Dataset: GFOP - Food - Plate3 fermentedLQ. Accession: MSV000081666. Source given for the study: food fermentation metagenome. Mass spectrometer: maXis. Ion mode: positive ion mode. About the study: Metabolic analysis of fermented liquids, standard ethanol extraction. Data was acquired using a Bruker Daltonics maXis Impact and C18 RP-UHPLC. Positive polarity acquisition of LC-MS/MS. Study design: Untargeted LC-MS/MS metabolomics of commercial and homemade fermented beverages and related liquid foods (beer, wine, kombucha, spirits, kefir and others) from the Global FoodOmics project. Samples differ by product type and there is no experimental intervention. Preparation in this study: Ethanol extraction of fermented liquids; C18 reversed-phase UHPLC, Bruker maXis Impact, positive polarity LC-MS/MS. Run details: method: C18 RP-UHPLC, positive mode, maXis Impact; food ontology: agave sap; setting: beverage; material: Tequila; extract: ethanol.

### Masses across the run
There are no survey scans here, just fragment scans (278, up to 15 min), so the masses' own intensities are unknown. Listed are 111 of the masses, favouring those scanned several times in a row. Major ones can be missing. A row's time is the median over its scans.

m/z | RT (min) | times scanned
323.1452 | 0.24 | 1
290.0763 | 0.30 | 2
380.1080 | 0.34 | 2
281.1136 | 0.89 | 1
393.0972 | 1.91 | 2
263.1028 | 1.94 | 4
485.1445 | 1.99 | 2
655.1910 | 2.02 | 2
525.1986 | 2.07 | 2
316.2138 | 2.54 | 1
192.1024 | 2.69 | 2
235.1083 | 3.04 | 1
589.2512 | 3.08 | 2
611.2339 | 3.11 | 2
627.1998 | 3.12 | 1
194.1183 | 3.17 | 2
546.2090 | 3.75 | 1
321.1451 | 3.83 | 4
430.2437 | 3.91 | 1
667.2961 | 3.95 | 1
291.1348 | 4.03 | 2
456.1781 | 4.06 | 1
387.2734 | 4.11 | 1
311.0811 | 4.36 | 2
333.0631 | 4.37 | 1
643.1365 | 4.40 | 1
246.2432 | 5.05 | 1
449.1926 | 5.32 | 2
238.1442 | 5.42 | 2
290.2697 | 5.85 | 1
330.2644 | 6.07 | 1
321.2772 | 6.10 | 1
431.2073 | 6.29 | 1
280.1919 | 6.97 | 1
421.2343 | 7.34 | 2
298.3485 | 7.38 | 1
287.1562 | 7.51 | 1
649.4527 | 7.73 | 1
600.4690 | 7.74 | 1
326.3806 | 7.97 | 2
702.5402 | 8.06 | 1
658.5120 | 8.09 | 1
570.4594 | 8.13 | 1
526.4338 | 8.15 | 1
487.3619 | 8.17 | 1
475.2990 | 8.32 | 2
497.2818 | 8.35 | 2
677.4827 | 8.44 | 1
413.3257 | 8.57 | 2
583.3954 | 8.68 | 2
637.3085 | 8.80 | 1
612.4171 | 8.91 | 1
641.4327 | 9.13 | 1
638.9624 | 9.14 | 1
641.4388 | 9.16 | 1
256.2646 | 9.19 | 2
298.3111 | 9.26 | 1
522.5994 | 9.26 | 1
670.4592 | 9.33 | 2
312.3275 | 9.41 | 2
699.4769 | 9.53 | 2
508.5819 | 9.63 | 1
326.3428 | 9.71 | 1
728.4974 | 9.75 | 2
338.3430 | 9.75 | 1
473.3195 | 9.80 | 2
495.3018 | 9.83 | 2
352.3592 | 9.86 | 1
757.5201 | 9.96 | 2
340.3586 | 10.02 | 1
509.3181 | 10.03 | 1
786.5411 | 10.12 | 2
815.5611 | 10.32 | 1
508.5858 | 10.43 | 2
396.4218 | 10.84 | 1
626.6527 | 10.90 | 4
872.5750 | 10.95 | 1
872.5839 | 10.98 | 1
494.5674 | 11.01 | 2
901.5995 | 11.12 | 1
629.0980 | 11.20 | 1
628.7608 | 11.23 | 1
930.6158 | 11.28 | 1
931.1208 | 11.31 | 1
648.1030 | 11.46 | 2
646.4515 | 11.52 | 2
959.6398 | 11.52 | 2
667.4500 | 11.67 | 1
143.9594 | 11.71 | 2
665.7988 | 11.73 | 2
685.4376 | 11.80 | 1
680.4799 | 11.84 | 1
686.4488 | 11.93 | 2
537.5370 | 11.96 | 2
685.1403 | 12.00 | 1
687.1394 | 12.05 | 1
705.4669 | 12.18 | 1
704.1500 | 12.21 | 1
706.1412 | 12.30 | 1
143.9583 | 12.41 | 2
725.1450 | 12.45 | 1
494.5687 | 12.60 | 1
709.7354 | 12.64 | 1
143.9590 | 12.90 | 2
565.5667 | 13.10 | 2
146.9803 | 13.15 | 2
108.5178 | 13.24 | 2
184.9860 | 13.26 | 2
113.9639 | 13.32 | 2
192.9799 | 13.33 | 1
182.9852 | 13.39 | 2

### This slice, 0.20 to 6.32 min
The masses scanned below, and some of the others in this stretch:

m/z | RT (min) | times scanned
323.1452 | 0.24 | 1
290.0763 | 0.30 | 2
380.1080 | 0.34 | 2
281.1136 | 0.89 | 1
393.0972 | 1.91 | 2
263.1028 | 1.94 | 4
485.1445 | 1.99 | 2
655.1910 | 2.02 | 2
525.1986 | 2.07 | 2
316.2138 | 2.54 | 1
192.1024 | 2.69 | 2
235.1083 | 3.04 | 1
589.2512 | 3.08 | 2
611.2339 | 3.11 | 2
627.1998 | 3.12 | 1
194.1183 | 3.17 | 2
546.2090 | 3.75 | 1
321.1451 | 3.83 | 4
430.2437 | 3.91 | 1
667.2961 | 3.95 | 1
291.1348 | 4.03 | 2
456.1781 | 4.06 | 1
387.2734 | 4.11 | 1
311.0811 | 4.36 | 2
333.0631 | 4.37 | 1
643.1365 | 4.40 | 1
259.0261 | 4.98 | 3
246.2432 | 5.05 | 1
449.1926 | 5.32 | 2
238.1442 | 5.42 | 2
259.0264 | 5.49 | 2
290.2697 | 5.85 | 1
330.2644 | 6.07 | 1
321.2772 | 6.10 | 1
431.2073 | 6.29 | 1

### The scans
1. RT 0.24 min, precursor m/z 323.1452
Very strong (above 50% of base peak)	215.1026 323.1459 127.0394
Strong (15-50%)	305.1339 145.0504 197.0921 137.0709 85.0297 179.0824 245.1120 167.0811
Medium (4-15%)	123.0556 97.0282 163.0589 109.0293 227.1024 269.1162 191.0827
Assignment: C12H23N2O8+; most likely C12H22N2O8 as [M+H]+. No structure assigned. Estimated probability 0.95.
Peak formulas, by exact mass:
85.0297 C4H5O2+
97.0282 C5H5O2+
109.0293 C6H5O2+
123.0556 C6H7N2O+
127.0394 C6H7O3+
137.0709 C7H9N2O+
145.0504 C6H9O4+
167.0811 C8H11N2O2+
179.0824 C9H11N2O2+
191.0827 C10H11N2O2+
197.0921 C9H13N2O3+
215.1026 C9H15N2O4+
227.1024 C10H15N2O4+
245.1120 C10H17N2O5+ loss of C2H6O3
305.1339 C12H21N2O7+ loss of H2O
323.1459 C12H23N2O8+ (precursor)

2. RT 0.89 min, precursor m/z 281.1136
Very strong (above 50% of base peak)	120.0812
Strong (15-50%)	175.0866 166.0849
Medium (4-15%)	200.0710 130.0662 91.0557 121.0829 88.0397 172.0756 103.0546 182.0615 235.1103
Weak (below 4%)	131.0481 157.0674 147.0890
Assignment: Putatively Asp-Phe (C13H16N2O5, [M+H]+): c1ccc(CC(N=C(O)C(N)CC(=O)O)C(=O)O)cc1. Belongs to Organic acids and derivatives / Carboxylic acids and derivatives.
Peak formulas, by exact mass:
88.0397 C3H6NO2+
91.0557 C7H7+ benzyl/tropylium
103.0546 C8H7+
120.0812 C8H10N+ phenylalanine immonium
130.0662 C9H8N+
131.0481 C9H7O+
172.0756 C11H10NO+
175.0866 C10H11N2O+
182.0615 C12H8NO+
200.0710 C12H10NO2+

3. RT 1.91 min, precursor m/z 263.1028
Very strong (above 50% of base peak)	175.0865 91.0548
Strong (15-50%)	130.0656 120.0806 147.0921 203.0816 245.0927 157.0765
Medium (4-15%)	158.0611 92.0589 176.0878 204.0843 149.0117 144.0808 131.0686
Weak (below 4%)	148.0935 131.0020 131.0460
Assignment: [M+H]+ of C13H14N2O4; probably O=C(O)CC1NC(=O)C(Cc2ccccc2)NC1=O or a near isomer. Estimated probability 0.71. Class: Carboxylic acids and derivatives.
Peak formulas, by exact mass:
91.0548 C7H7+
120.0806 C8H10N+
130.0656 C9H8N+
144.0808 C10H10N+
147.0921 C9H11N2+
157.0765 C10H9N2+
158.0611 C10H8NO+
175.0865 C10H11N2O+ loss of C3H4O3
203.0816 C11H11N2O2+ loss of C2H4O2
245.0927 C13H13N2O3+ loss of H2O

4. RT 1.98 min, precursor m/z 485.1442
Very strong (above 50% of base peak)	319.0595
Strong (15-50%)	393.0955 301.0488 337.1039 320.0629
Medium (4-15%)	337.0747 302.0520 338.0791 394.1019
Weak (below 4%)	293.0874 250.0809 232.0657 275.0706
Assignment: Ranked ion formulas (unconfirmed): C17H29N2O12S+, score 0.14. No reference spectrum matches.

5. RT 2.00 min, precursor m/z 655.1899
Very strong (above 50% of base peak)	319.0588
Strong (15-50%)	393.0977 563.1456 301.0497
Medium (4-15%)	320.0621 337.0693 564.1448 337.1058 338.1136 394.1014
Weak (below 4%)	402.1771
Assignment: Best ion formula, uncertain: C29H35O17+. A better scan would help confirm this. Estimated probability 0.60.
Peak formulas, by exact mass:
319.0588 C19H11O5+
337.0693 C19H13O6+
337.1058 C20H17O5+

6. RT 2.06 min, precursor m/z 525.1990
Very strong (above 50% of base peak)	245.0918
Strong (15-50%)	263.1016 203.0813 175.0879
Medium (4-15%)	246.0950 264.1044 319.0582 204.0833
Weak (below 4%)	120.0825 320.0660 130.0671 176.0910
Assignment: Composition C26H29N4O8+; not identified further. Estimated probability 1.00. Class: Carboxylic acids and derivatives.
Peak formulas, by exact mass:
175.0879 C10H11N2O+
203.0813 C11H11N2O2+
245.0918 C13H13N2O3+
263.1016 C13H15N2O4+

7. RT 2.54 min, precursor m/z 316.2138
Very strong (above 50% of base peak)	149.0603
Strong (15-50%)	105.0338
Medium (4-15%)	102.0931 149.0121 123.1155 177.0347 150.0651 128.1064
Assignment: Best ion formula, uncertain: C16H30NO5+. A better scan would help confirm this. Estimated probability 0.83.
Peak formulas, by exact mass:
105.0338 C7H5O+
128.1064 C7H14NO+
149.0603 C9H9O2+

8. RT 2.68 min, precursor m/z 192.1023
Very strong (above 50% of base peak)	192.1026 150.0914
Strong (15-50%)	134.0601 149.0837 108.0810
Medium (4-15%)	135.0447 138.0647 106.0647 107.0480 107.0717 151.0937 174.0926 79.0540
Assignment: Composition C11H14NO2+; not identified further. Estimated probability 1.00. Class: Pyridines and derivatives.
Peak formulas, by exact mass:
79.0540 C6H7+
106.0647 C7H8N+ loss of C4H6O2
107.0480 C7H7O+ loss of C4H7NO
108.0810 C7H10N+ loss of C4H4O2
134.0601 C8H8NO+ loss of C3H6O
135.0447 C8H7O2+ loss of C3H7N
150.0914 C9H12NO+ loss of C2H2O
174.0926 C11H12NO+ loss of H2O
192.1026 C11H14NO2+ (precursor)

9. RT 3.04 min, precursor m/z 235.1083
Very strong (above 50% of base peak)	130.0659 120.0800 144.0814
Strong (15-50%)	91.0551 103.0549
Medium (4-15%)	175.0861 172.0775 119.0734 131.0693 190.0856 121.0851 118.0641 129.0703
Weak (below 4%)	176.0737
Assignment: Composition C12H15N2O3+; not identified further. Estimated probability 0.99. Class: Carboxylic acids and derivatives.
Peak formulas, by exact mass:
91.0551 C7H7+
103.0549 C8H7+
118.0641 C8H8N+
120.0800 C8H10N+
129.0703 C10H9+
130.0659 C9H8N+
144.0814 C10H10N+ loss of C2H5NO3
175.0861 C10H11N2O+ loss of C2H4O2
190.0856 C11H12NO2+ loss of CH3NO

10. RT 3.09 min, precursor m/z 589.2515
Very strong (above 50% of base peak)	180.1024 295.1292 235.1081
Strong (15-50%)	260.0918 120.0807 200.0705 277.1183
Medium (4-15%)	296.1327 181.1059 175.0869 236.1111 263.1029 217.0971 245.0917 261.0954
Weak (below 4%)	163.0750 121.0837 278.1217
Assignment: Composition C28H37N4O10+; not identified further. Estimated probability 1.00. Class: Carboxylic acids and derivatives.
Peak formulas, by exact mass:
120.0807 C8H10N+
175.0869 C10H11N2O+
180.1024 C10H14NO2+
200.0705 C12H10NO2+
217.0971 C12H13N2O2+
235.1081 C12H15N2O3+
245.0917 C13H13N2O3+
260.0918 C14H14NO4+
263.1029 C13H15N2O4+
277.1183 C14H17N2O4+
295.1292 C14H19N2O5+

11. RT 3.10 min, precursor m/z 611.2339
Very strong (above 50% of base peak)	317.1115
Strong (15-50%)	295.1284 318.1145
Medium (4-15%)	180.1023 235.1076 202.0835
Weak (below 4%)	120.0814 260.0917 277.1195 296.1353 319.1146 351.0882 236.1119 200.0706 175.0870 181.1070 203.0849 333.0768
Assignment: Composition C28H36N4NaO10+; not identified further. Estimated probability 0.98. Class: Carboxylic acids and derivatives.
Peak formulas, by exact mass:
180.1023 C10H14NO2+

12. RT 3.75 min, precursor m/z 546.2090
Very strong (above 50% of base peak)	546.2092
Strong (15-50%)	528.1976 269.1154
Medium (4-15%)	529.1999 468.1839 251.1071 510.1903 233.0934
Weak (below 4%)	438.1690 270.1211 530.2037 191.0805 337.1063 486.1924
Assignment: Losses from the precursor: H2O to 528.1976, 2 H2O to 510.1903. Ranked ion formulas (unconfirmed): C31H33NO6P+, score 0.62. If right, neutral C31H32NO6P, [M+H]+. If C31H33NO6P+: peaks explained: 528.1976 C31H31NO5P+, 251.1071 C17H15O2+, 233.0934 C10H18O4P+. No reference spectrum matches.

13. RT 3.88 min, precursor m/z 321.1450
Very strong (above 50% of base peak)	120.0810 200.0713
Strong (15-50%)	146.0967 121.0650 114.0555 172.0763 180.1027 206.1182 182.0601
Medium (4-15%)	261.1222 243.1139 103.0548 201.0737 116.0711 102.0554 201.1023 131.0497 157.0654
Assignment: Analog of Aspartame (COC(=O)C(Cc1ccccc1)NC(=O)C(N)CC(=O)O); mass difference +26.0157, +C2H2. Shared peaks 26, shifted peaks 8. That gives C16H20N2O5 ([M+H]+). The scaffold is a hypothesis.
Peak formulas, by exact mass:
103.0548 C8H7+
114.0555 C5H8NO2+
120.0810 C8H10N+
121.0650 C8H9O+
131.0497 C9H7O+
146.0967 C10H12N+
157.0654 C11H9O+
172.0763 C11H10NO+
180.1027 C10H14NO2+
200.0713 C12H10NO2+
201.1023 C12H13N2O+
206.1182 C12H16NO2+
243.1139 C14H15N2O2+ loss of C2H6O3
261.1222 C14H17N2O3+ loss of C2H4O2

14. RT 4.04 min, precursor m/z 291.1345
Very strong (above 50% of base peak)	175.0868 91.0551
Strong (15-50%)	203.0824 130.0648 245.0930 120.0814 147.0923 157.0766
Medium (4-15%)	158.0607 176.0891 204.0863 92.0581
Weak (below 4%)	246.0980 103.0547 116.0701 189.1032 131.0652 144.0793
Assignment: C15H19N2O4+; most likely C15H18N2O4 as [M+H]+. No structure assigned. Estimated probability 0.99. Class: Carboxylic acids and derivatives.
Structure candidates for C15H18N2O4 [M+H]+, most likely first:
ethyl 2-(5-benzyl-3,6-dioxopiperazin-2-yl)acetate, CCOC(=O)CC1NC(=O)C(Cc2ccccc2)NC1=O (in silico) (0.12)
not listed (0.88)
Peak formulas, by exact mass:
91.0551 C7H7+
120.0814 C8H10N+
130.0648 C9H8N+
147.0923 C9H11N2+
157.0766 C10H9N2+
158.0607 C10H8NO+
175.0868 C10H11N2O+
203.0824 C11H11N2O2+ loss of C4H8O2
245.0930 C13H13N2O3+ loss of C2H6O

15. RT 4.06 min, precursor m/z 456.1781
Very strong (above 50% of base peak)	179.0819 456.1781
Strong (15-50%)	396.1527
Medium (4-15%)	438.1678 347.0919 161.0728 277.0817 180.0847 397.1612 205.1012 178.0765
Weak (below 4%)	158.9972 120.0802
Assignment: Best formula C21H22FN7O4 as [M+H]+; not identified further.
Peak formulas, by exact mass:
161.0728 C6H10FN2O2+
178.0765 C9H9FN3+
397.1612 C19H21N6O4+ loss of C2H2FN
438.1678 C21H21FN7O3+ loss of H2O
456.1781 C21H23FN7O4+ (precursor)

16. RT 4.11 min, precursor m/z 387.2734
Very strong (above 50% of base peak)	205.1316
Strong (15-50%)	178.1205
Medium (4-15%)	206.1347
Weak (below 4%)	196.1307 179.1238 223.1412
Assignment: Composition C20H36N4NaO2+; not identified further. Estimated probability 0.98.
Peak formulas, by exact mass:
178.1205 C9H17NNaO+
205.1316 C10H18N2NaO+

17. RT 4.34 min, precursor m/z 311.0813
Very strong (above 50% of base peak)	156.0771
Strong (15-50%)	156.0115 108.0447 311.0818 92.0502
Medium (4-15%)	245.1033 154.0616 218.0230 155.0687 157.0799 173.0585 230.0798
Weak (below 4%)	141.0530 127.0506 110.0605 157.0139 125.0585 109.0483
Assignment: Likely Sulfadimethoxine, COc1cc(NS(=O)(=O)c2ccc(N)cc2)nc(OC)n1 (C12H14N4O4S, [M+H]+). Estimated probability 0.79. Class: Benzene and substituted derivatives.
Structure candidates for C12H14N4O4S [M+H]+, most likely first:
Sulfadimethoxine, COc1cc(NS(=O)(=O)c2ccc(N)cc2)nc(OC)n1 (0.79)
sulphamoprine, COc1cc(OC)nc(NS(=O)(=O)c2ccc(N)cc2)n1 (0.09)
Sulfadoxine, COc1ncnc(NS(=O)(=O)c2ccc(N)cc2)c1OC (0.05)
not listed (0.07)
Peak formulas, by exact mass:
92.0502 C6H6N+
108.0447 C6H6NO+
154.0616 C6H8N3O2+
156.0115 C6H6NO2S+
156.0771 C6H10N3O2+
218.0230 C6H8N3O4S+ loss of C6H7N
245.1033 C12H13N4O2+ loss of H2O2S
311.0818 C12H15N4O4S+ (precursor)

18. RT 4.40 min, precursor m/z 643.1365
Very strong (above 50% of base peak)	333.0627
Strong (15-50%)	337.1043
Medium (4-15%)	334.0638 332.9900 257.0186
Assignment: Appears at about the same time as scan 17, and the two masses fit one molecule, C12H14N4O4S, as [M+H]+ there and [2M+Na]+ here. The ion is then C24H28N8NaO8S2+.

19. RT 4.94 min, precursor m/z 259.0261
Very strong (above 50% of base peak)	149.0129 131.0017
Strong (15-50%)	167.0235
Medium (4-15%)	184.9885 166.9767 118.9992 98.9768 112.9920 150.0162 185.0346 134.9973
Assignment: Likely metal adduct ion. Estimated probability 0.82.

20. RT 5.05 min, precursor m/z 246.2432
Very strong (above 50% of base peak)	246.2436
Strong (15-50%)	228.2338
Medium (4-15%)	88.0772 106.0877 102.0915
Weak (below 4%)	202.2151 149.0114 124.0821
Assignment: Composition C14H32NO2+; not identified further. Estimated probability 1.00.
Peak formulas, by exact mass:
202.2151 C12H28NO+ loss of C2H4O
228.2338 C14H30NO+ loss of H2O
246.2436 C14H32NO2+ (precursor)

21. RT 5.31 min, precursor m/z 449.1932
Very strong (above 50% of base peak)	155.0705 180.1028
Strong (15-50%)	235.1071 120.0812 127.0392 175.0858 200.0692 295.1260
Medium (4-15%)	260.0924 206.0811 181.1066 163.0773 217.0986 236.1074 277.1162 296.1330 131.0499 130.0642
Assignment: Level 3: related to the [M+H]+ ion of a known compound, COC(=O)C(Cc1ccccc1)NC(=O)C(CC(=O)O)NCc1cc(OC)c(O)c(OC)c1, with -C (-12.0000 Da). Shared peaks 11, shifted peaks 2. Formula C22H28N2O8, [M+H]+. The scaffold is a hypothesis.
Peak formulas, by exact mass:
120.0812 C8H10N+
130.0642 C9H8N+
131.0499 C9H7O+
155.0705 C8H11O3+
175.0858 C10H11N2O+
180.1028 C10H14NO2+
206.0811 C11H12NO3+
217.0986 C12H13N2O2+
235.1071 C12H15N2O3+
260.0924 C14H14NO4+

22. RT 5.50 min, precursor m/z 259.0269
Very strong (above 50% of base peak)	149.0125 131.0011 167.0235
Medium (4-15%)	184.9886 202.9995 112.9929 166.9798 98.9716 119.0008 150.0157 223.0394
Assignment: Likely metal adduct ion. Estimated probability 0.82.

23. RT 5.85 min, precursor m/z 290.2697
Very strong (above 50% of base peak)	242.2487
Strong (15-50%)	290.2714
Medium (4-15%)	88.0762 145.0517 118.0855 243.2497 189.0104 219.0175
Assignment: C16H36NO3+; most likely C16H35NO3 as [M+H]+. No structure assigned. Estimated probability 0.80. Class: Organonitrogen compounds.
Structure candidates for C16H35NO3 [M+H]+, most likely first:
N,N-bis(2-hydroxyethyl)dodecan-1-amine oxide, CCCCCCCCCCCC[N+]([O-])(CCO)CCO (0.46)
not listed (0.54)
Peak formulas, by exact mass:
88.0762 C4H10NO+
118.0855 C5H12NO2+
242.2487 C15H32NO+ loss of CH4O2
290.2714 C16H36NO3+ (precursor)

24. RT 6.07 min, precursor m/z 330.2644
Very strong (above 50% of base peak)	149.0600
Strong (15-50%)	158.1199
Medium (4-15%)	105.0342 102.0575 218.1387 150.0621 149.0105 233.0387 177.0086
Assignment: Best ion formula, uncertain: C18H36NO4+. This ion alone may not settle the call. Estimated probability 0.76.
Peak formulas, by exact mass:
105.0342 C7H5O+
149.0600 C9H9O2+
218.1387 C10H20NO4+

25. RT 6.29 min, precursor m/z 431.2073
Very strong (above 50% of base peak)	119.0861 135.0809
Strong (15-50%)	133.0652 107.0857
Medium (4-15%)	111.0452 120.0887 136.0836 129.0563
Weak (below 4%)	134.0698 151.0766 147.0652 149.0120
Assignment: Best ion formula, uncertain: C24H31O7+. Estimated probability 0.58.
Peak formulas, by exact mass:
107.0857 C8H11+
111.0452 C6H7O2+
119.0861 C9H11+
133.0652 C9H9O+
135.0809 C9H11O+

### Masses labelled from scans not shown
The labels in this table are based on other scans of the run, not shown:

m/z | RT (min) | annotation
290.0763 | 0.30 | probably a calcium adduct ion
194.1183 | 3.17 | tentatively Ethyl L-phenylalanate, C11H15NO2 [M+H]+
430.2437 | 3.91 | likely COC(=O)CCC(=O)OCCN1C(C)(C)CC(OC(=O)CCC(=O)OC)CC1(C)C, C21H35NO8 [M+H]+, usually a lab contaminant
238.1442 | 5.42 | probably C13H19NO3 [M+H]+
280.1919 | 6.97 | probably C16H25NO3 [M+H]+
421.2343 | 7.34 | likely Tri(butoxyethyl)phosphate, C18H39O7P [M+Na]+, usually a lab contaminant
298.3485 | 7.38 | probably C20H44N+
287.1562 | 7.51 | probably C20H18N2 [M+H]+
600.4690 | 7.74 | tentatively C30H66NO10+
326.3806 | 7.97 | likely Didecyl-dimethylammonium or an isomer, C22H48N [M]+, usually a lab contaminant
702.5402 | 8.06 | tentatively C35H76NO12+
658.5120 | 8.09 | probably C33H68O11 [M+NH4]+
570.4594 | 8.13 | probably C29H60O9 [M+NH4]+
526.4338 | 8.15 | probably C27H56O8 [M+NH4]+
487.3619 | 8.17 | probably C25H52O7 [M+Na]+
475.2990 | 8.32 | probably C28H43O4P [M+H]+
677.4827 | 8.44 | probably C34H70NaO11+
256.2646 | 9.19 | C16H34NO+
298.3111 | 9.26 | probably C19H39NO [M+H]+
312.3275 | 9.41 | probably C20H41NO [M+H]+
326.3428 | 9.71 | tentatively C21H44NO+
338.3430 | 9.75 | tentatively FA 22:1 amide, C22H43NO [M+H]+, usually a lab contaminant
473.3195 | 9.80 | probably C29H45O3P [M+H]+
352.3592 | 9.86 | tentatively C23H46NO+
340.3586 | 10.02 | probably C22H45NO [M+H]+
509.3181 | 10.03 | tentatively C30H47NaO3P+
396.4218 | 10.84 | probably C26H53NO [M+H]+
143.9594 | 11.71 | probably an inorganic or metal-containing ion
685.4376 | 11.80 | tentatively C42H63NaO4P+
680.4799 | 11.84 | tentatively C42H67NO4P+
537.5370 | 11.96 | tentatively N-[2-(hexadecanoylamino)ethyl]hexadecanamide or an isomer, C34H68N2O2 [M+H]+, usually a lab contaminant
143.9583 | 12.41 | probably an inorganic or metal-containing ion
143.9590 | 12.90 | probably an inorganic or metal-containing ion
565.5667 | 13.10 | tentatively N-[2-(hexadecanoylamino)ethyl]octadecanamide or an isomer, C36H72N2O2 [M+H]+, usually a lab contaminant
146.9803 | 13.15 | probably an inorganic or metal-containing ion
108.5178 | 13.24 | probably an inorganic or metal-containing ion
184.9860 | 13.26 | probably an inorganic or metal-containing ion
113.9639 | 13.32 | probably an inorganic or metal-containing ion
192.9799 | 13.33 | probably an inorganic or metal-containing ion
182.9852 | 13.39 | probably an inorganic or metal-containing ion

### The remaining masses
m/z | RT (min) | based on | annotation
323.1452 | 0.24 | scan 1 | probably C12H22N2O8 [M+H]+
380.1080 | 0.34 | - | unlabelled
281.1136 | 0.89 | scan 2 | putatively Asp-Phe, C13H16N2O5 [M+H]+
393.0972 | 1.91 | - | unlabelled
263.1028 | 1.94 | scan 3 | likely O=C(O)CC1NC(=O)C(Cc2ccccc2)NC1=O or an isomer, C13H14N2O4 [M+H]+
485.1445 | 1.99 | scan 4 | unlabelled
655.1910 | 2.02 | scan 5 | tentatively C29H35O17+
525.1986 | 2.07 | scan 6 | C26H29N4O8+
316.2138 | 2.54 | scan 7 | tentatively C16H30NO5+
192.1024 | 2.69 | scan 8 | C11H14NO2+
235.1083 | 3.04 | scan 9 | C12H15N2O3+
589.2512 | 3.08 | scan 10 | C28H37N4O10+
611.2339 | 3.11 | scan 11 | C28H36N4NaO10+
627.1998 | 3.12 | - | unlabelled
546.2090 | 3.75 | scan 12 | unlabelled
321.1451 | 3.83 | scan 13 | probably C16H20N2O5 [M+H]+
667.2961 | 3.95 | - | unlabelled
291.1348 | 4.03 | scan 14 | probably C15H18N2O4 [M+H]+
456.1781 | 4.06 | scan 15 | probably C21H22FN7O4 [M+H]+
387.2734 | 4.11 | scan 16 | C20H36N4NaO2+
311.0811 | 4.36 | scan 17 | likely Sulfadimethoxine, C12H14N4O4S [M+H]+, often an added standard
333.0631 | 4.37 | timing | probably [M+Na]+ of the molecule that gives 311.0811 (likely Sulfadimethoxine), often an added standard
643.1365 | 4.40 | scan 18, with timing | probably [2M+Na]+ of the molecule that gives 311.0811 (likely Sulfadimethoxine), often an added standard
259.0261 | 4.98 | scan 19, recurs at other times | probably a metal adduct ion (perhaps background, or a peak's tail)
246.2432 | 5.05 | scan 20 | C14H32NO2+
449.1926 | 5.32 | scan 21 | probably C22H28N2O8 [M+H]+
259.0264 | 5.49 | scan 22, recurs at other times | probably a metal adduct ion (perhaps background, or a peak's tail)
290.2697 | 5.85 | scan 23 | probably C16H35NO3 [M+H]+
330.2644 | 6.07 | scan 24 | tentatively C18H36NO4+
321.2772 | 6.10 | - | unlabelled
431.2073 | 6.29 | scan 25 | tentatively C24H31O7+
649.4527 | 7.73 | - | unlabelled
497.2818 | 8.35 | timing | probably [M+Na]+ of the molecule that gives 475.2990 (C28H43O4P)
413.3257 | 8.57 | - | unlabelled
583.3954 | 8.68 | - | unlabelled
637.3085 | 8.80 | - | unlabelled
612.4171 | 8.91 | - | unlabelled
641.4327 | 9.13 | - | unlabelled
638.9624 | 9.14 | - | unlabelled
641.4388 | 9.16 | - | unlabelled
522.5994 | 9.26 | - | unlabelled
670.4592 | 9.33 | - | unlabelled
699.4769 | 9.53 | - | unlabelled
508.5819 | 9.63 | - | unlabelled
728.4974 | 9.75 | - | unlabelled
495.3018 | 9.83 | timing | probably [M+Na]+ of the molecule that gives 473.3195 (C29H45O3P)
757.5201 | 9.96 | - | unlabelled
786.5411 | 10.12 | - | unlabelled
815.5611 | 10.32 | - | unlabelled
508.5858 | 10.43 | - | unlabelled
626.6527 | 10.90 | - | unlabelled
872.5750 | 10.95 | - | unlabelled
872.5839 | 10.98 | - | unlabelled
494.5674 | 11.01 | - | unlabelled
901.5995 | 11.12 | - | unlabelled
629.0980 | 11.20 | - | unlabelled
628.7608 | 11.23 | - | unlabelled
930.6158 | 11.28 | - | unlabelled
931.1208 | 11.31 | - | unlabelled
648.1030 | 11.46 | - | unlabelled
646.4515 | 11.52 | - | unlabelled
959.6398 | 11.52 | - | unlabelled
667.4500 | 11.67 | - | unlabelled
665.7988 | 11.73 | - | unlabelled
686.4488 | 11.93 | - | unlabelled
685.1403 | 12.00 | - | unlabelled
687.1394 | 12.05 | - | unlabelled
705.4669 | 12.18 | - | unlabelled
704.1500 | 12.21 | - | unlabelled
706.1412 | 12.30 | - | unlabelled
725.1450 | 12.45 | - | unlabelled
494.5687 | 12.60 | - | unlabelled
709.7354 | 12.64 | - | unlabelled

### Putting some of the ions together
- At 4.36 min, 3 masses probably come from one molecule, likely Sulfadimethoxine (C12H14N4O4S), often an added standard: 311.0811 [M+H]+, 333.0631 [M+Na]+ and 643.1365 [2M+Na]+.
- At 8.32 min, 2 masses probably come from one molecule, C28H43O4P: 475.2990 [M+H]+ and 497.2818 [M+Na]+.
- At 9.80 min, 2 masses probably come from one molecule, C29H45O3P: 473.3195 [M+H]+ and 495.3018 [M+Na]+.